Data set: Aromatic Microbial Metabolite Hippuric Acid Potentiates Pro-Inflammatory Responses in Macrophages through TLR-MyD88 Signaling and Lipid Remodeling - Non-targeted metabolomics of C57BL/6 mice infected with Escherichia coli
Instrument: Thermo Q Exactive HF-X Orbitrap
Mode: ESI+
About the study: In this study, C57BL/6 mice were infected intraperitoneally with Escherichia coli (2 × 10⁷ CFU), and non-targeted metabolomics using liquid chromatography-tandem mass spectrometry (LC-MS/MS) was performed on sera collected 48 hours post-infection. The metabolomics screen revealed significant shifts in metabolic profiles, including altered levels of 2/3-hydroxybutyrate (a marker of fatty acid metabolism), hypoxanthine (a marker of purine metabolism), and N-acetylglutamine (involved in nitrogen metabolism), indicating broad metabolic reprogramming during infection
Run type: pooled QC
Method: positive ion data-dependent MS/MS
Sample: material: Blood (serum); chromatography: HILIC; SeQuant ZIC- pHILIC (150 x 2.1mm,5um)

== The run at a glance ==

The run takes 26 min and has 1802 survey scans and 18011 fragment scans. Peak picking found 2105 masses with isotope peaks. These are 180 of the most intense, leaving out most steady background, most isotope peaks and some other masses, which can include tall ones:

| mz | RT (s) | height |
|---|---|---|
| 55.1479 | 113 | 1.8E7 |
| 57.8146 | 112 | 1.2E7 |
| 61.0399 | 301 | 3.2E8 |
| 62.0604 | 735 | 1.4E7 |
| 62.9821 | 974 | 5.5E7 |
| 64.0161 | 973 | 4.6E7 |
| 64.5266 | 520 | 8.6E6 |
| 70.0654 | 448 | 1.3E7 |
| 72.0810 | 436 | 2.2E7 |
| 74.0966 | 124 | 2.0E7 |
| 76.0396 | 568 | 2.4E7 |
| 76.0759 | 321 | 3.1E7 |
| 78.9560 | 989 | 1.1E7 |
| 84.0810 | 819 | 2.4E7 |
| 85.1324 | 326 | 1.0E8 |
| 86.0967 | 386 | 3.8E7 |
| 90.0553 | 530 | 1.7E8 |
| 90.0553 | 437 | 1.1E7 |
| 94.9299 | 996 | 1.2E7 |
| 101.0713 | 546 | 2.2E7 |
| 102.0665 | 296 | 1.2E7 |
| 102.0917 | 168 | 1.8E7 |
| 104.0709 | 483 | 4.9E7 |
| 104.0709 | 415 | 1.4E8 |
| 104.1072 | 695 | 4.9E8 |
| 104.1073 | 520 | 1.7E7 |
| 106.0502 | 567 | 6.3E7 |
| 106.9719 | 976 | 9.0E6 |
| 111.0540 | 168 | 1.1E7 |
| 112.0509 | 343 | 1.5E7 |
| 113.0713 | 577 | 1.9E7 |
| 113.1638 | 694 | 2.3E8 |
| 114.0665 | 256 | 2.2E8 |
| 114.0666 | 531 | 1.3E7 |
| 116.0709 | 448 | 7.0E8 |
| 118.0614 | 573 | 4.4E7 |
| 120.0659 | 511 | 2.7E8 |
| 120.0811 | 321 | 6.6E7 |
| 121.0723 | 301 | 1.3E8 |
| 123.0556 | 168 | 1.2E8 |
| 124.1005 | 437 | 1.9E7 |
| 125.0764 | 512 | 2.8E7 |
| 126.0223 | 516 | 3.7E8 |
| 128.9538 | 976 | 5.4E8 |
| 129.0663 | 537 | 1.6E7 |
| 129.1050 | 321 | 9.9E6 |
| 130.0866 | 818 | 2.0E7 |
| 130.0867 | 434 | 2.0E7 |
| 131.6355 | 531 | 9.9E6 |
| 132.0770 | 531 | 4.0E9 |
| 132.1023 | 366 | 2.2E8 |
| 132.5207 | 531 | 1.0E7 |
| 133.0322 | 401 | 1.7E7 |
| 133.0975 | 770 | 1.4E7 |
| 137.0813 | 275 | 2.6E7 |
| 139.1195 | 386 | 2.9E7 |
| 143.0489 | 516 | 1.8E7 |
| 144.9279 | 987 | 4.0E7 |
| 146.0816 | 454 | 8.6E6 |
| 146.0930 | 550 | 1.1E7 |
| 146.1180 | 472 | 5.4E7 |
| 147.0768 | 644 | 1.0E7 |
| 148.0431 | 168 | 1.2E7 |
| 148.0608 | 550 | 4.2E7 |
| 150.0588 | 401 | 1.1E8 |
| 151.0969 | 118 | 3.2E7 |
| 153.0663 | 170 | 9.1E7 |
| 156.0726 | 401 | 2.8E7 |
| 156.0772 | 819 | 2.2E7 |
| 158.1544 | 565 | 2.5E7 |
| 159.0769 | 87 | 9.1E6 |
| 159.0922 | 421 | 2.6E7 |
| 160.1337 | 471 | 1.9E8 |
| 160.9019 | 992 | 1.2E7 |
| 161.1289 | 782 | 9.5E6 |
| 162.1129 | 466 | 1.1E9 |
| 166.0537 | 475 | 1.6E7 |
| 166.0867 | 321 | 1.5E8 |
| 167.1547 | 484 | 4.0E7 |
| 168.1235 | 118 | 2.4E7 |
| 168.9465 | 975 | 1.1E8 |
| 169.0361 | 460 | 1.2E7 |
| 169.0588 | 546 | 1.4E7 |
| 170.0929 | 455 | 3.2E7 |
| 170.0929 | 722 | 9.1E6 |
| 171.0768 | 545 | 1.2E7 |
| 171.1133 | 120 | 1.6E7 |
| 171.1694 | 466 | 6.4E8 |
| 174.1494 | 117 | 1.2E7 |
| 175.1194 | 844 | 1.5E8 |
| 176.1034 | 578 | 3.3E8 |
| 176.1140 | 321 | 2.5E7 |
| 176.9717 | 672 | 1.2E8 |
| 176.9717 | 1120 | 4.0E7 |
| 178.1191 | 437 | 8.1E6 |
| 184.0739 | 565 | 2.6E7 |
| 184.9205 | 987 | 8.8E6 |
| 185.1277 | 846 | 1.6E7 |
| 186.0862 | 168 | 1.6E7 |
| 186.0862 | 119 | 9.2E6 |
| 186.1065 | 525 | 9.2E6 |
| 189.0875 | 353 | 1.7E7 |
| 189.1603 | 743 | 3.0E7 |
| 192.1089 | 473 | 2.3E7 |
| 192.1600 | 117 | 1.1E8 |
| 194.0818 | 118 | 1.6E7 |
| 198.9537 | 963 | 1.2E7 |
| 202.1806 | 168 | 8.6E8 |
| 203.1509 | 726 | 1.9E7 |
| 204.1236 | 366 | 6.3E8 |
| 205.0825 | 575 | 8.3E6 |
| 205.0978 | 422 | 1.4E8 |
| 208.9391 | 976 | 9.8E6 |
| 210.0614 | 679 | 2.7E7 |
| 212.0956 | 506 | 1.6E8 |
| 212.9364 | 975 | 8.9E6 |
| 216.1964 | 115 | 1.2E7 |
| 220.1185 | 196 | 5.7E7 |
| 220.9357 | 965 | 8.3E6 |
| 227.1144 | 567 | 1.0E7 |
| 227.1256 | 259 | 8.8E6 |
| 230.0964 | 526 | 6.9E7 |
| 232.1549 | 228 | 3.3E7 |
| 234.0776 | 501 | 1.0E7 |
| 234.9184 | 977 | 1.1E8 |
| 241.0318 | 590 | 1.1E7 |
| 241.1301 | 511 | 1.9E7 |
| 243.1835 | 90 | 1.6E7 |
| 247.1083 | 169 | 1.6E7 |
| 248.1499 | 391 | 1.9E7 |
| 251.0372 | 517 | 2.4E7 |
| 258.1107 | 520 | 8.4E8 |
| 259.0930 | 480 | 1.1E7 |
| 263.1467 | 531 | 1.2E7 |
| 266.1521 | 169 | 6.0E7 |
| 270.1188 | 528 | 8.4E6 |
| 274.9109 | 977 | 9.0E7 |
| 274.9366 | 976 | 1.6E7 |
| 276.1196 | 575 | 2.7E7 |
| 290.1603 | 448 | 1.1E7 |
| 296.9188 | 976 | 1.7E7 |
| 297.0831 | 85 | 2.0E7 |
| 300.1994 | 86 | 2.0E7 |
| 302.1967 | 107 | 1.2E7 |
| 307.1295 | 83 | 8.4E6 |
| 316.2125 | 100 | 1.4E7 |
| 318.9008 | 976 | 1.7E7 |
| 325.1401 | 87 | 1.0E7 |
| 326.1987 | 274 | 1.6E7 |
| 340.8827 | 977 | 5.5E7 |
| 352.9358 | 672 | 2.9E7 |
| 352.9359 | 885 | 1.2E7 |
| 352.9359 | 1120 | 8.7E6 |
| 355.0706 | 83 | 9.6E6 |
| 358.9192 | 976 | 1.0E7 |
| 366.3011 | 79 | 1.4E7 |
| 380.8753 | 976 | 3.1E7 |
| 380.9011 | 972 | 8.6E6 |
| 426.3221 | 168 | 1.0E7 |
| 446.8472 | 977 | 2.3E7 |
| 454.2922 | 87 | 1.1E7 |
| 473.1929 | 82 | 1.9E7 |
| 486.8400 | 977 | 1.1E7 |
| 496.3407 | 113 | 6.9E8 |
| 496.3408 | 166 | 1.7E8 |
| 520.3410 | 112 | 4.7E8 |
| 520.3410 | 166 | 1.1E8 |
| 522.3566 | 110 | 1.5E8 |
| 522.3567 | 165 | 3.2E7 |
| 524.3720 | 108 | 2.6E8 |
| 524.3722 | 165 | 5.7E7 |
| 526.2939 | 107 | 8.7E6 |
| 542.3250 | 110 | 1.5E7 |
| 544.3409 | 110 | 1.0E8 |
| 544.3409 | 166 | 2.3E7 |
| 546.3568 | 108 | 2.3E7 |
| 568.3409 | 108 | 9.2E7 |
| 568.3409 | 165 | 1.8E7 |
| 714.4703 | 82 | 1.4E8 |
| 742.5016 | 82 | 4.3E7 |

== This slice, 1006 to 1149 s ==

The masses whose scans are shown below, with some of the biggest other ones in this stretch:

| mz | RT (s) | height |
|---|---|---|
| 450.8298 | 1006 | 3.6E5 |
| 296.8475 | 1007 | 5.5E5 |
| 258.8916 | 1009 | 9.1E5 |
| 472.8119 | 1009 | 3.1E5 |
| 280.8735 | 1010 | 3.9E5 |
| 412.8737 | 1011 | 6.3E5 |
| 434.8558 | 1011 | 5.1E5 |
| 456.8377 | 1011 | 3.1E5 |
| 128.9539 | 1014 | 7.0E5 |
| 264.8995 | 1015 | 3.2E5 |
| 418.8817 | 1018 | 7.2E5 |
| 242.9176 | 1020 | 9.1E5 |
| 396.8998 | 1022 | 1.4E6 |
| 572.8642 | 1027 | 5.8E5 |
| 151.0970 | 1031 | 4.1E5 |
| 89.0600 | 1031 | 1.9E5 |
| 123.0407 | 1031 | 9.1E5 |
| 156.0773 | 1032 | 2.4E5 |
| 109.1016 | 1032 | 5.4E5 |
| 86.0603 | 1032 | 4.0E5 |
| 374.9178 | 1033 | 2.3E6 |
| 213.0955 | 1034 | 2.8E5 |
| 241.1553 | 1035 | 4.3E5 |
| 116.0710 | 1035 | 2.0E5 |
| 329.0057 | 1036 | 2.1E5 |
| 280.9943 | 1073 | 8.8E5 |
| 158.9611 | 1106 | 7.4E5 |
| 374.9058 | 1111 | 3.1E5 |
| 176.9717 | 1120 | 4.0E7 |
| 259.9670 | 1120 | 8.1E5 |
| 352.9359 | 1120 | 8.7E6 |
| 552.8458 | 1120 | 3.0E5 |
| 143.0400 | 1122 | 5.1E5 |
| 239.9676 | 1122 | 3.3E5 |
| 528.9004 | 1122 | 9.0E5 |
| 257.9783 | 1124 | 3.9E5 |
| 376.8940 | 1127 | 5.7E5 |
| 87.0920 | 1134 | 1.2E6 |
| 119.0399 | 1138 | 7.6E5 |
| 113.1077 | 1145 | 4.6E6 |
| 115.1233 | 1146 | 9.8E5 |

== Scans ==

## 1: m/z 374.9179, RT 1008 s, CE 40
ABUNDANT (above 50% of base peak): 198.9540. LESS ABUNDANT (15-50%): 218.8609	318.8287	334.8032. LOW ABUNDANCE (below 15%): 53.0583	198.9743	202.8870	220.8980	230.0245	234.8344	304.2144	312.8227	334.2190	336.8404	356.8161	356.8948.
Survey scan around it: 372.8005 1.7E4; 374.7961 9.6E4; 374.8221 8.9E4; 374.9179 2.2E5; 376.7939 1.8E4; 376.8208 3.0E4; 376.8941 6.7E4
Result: Likely inorganic or metal-containing ion. Confidence 0.80.

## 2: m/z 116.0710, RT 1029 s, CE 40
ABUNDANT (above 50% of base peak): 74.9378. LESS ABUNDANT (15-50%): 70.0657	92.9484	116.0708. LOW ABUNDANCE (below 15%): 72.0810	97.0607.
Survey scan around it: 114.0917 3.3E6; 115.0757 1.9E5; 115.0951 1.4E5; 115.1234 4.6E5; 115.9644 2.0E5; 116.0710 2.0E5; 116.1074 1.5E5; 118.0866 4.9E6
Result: C5H10NO2+; most likely C5H9NO2 as [M+H]+. No structure assigned. Some main peaks are unassigned, so the spectrum may be mixed. The spectrum may be mixed.

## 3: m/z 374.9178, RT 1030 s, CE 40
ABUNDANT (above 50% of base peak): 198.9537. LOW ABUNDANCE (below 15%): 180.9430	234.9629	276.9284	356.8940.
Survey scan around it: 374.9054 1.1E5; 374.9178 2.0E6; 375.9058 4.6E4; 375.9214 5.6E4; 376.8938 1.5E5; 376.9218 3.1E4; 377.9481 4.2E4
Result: Likely inorganic or metal-containing ion. Confidence 0.80.

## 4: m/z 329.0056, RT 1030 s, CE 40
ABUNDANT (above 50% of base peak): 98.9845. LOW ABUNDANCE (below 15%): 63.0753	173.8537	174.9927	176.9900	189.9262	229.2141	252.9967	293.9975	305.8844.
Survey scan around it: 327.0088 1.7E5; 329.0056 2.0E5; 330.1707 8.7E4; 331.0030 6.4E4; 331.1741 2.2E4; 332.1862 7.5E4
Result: Ion formula probably C9H19Cl3O4P+. What was isolated is the M+2 isotope of that ion. Confidence 0.70.

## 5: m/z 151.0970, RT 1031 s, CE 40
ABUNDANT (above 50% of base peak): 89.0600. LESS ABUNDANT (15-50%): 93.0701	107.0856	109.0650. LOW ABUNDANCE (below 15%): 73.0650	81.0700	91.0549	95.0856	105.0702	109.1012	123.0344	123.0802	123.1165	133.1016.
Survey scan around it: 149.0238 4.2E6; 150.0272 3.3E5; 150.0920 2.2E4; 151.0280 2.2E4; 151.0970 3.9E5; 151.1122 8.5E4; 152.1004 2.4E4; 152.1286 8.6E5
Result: [M+H]+ of C6H14O4; a weak lead is Triethylene glycol, OCCOCCOCCO or something close to it.

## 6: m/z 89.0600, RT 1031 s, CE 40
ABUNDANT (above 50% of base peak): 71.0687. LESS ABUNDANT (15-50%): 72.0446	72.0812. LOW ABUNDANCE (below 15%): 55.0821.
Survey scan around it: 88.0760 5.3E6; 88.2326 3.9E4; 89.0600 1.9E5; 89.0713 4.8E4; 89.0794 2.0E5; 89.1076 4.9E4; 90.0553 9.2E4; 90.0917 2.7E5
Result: Composition C4H9O2+; not identified further. Possibly formed in the source. The spectrum may be mixed.

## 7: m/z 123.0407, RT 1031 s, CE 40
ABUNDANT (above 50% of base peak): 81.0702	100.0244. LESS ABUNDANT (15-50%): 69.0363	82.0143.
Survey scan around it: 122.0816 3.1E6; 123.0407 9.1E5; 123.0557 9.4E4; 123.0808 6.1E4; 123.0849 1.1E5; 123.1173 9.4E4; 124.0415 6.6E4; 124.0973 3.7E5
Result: Likely magnesium adduct ion: MgC4H7N2O+. A better scan would help confirm this. Confidence 0.90.

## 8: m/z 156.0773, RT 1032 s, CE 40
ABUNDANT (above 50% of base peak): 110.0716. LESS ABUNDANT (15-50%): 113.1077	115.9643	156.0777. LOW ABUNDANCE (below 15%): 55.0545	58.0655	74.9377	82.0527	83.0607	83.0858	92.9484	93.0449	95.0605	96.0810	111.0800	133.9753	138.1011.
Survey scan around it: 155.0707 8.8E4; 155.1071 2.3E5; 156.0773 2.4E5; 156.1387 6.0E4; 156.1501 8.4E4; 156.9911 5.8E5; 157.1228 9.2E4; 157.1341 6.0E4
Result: [M+H]+ of C6H9N3O2; best candidate, uncertain: histidine, NC(Cc1c[nH]cn1)C(=O)O. Confidence 0.52. Class: Carboxylic acids and derivatives.
Fragment ions:
- 156.0777 = C6H10N3O2+ (precursor)
- 110.0716 = C5H8N3+ loss of CH2O2
- 95.0605 = C5H7N2+ loss of CH3NO2
- 93.0449 = C5H5N2+ loss of CH5NO2
- 83.0607 = C4H7N2+ loss of C2H3NO2
- 58.0655 = C3H8N+ loss of C3H2N2O2
Possible structures for C6H9N3O2 [M+H]+ (probability):
- histidine, NC(Cc1c[nH]cn1)C(=O)O (52%)
- none of these (48%)

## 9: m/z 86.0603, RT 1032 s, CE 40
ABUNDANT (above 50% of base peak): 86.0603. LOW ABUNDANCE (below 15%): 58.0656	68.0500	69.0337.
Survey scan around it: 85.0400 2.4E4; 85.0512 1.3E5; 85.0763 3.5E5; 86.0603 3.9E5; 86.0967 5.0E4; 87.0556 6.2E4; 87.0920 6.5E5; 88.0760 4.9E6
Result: C4H8NO+; most likely C4H7NO as [M+H]+. No structure assigned. A better scan would help confirm this. Confidence 0.88.
Fragment ions:
- 86.0603 = C4H8NO+ (precursor)
- 69.0337 = C4H5O+ loss of NH3
- 68.0500 = C4H6N+ loss of H2O
- 58.0656 = C3H8N+ loss of CO
Possible structures for C4H7NO [M+H]+ (probability):
- 2-Pyrrolidinone, OC1=NCCC1 (26%)
- none of these (74%)

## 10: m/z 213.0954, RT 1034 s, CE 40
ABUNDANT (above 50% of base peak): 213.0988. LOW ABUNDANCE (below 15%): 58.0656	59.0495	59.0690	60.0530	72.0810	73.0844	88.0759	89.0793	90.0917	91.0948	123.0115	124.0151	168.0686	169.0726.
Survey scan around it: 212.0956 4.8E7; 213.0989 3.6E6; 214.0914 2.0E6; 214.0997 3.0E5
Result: Low-mass fragments fit 90.0917 C4H12NO+, 88.0759 C4H10NO+, 59.0495 C3H7O+, 58.0656 C3H8N+. The spectrum may be mixed.

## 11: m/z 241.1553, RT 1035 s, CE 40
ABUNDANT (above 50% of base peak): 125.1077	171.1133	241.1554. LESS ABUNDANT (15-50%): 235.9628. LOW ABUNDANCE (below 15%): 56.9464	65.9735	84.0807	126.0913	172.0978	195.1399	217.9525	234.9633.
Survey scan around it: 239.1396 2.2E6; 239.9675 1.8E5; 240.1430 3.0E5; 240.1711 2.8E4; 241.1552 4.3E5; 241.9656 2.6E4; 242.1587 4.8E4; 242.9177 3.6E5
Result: Ion formula probably C12H21N2O3+. Confidence 0.64.
Fragment ions:
- 241.1554 = C12H21N2O3+ (precursor)
- 172.0978 = C8H14NO3+ loss of C4H7N
- 171.1133 = C8H15N2O2+ loss of C4H6O
- 126.0913 = C7H12NO+
- 125.1077 = C7H13N2+

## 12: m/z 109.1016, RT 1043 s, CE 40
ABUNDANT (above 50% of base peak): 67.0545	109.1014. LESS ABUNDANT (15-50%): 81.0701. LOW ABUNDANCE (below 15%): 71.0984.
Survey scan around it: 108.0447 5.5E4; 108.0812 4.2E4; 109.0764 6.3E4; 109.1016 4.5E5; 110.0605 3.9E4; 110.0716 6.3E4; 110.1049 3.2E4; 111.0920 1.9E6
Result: Composition C8H13+; not identified further. Confidence 0.95.
Fragment ions:
- 109.1014 = C8H13+ (precursor)
- 81.0701 = C6H9+ loss of C2H4
- 67.0545 = C5H7+ loss of C3H6

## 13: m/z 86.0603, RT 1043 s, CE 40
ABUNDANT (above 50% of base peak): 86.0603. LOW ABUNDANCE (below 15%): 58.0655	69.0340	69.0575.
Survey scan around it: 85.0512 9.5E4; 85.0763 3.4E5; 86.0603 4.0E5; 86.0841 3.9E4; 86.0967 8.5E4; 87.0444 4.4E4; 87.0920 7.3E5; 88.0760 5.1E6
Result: C4H8NO+; most likely C4H7NO as [M+H]+. No structure assigned. Confidence 0.93.
Fragment ions:
- 86.0603 = C4H8NO+ (precursor)
- 69.0340 = C4H5O+ loss of NH3
- 58.0655 = C3H8N+ loss of CO
Possible structures for C4H7NO [M+H]+ (probability):
- 2-Pyrrolidinone, OC1=NCCC1 (14%)
- none of these (86%)

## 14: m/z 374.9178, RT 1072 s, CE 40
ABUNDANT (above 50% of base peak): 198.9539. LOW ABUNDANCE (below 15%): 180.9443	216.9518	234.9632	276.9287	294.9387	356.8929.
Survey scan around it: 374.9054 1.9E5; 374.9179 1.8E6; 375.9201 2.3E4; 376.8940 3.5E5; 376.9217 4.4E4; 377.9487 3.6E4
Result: Likely inorganic or metal-containing ion. Confidence 0.80.

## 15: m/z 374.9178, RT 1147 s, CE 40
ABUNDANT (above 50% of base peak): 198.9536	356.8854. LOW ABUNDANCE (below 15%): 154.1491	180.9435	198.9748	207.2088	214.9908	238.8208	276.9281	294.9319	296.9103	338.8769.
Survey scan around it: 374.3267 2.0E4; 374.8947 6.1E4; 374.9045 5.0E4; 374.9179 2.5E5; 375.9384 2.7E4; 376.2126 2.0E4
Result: Likely inorganic or metal-containing ion. Confidence 0.80.

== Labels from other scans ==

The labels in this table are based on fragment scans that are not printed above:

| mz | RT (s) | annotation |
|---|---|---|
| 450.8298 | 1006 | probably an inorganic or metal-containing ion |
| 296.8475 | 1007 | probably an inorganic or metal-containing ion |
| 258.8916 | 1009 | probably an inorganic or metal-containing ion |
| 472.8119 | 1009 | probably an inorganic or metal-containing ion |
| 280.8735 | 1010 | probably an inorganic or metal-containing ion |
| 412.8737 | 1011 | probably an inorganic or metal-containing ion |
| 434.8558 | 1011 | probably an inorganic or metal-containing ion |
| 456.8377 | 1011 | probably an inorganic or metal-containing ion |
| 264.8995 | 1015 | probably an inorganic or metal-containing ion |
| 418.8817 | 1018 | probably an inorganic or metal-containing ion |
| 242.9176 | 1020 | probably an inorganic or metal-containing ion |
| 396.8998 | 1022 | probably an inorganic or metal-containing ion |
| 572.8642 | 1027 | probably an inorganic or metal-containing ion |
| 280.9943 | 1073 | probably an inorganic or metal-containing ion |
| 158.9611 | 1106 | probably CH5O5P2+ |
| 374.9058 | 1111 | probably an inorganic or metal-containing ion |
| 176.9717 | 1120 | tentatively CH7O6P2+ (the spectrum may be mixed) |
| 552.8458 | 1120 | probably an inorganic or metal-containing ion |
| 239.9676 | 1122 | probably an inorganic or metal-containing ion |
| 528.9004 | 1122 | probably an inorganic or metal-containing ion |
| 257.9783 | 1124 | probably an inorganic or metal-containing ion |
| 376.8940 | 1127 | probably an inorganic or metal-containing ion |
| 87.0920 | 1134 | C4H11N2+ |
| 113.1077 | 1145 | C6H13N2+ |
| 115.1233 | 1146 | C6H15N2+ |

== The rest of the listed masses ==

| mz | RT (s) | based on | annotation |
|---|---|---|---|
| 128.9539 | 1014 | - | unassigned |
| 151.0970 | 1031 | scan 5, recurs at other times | tentatively Triethylene glycol or an isomer, C6H14O4 [M+H]+, usually a lab contaminant (perhaps background, or a peak's tail) |
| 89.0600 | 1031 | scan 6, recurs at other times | probably C4H9O2+ (the spectrum may be mixed) (perhaps background, or a peak's tail) |
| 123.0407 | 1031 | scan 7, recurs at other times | probably a magnesium adduct ion (perhaps background, or a peak's tail) |
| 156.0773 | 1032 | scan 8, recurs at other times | tentatively histidine, C6H9N3O2 [M+H]+ (perhaps background, or a peak's tail) |
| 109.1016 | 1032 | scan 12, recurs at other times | C8H13+ (perhaps background, or a peak's tail) |
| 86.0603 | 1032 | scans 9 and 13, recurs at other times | probably C4H7NO [M+H]+ (perhaps background, or a peak's tail) |
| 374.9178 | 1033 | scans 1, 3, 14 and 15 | probably an inorganic or metal-containing ion |
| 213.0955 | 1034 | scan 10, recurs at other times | unassigned (perhaps background, or a peak's tail) |
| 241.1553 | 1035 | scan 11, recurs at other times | tentatively C12H21N2O3+ (perhaps background, or a peak's tail) |
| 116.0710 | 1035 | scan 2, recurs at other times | probably C5H9NO2 [M+H]+ (the spectrum may be mixed) (perhaps background, or a peak's tail) |
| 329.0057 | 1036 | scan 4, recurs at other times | perhaps an isotope peak of C9H19Cl3O4P+ (perhaps background, or a peak's tail) |
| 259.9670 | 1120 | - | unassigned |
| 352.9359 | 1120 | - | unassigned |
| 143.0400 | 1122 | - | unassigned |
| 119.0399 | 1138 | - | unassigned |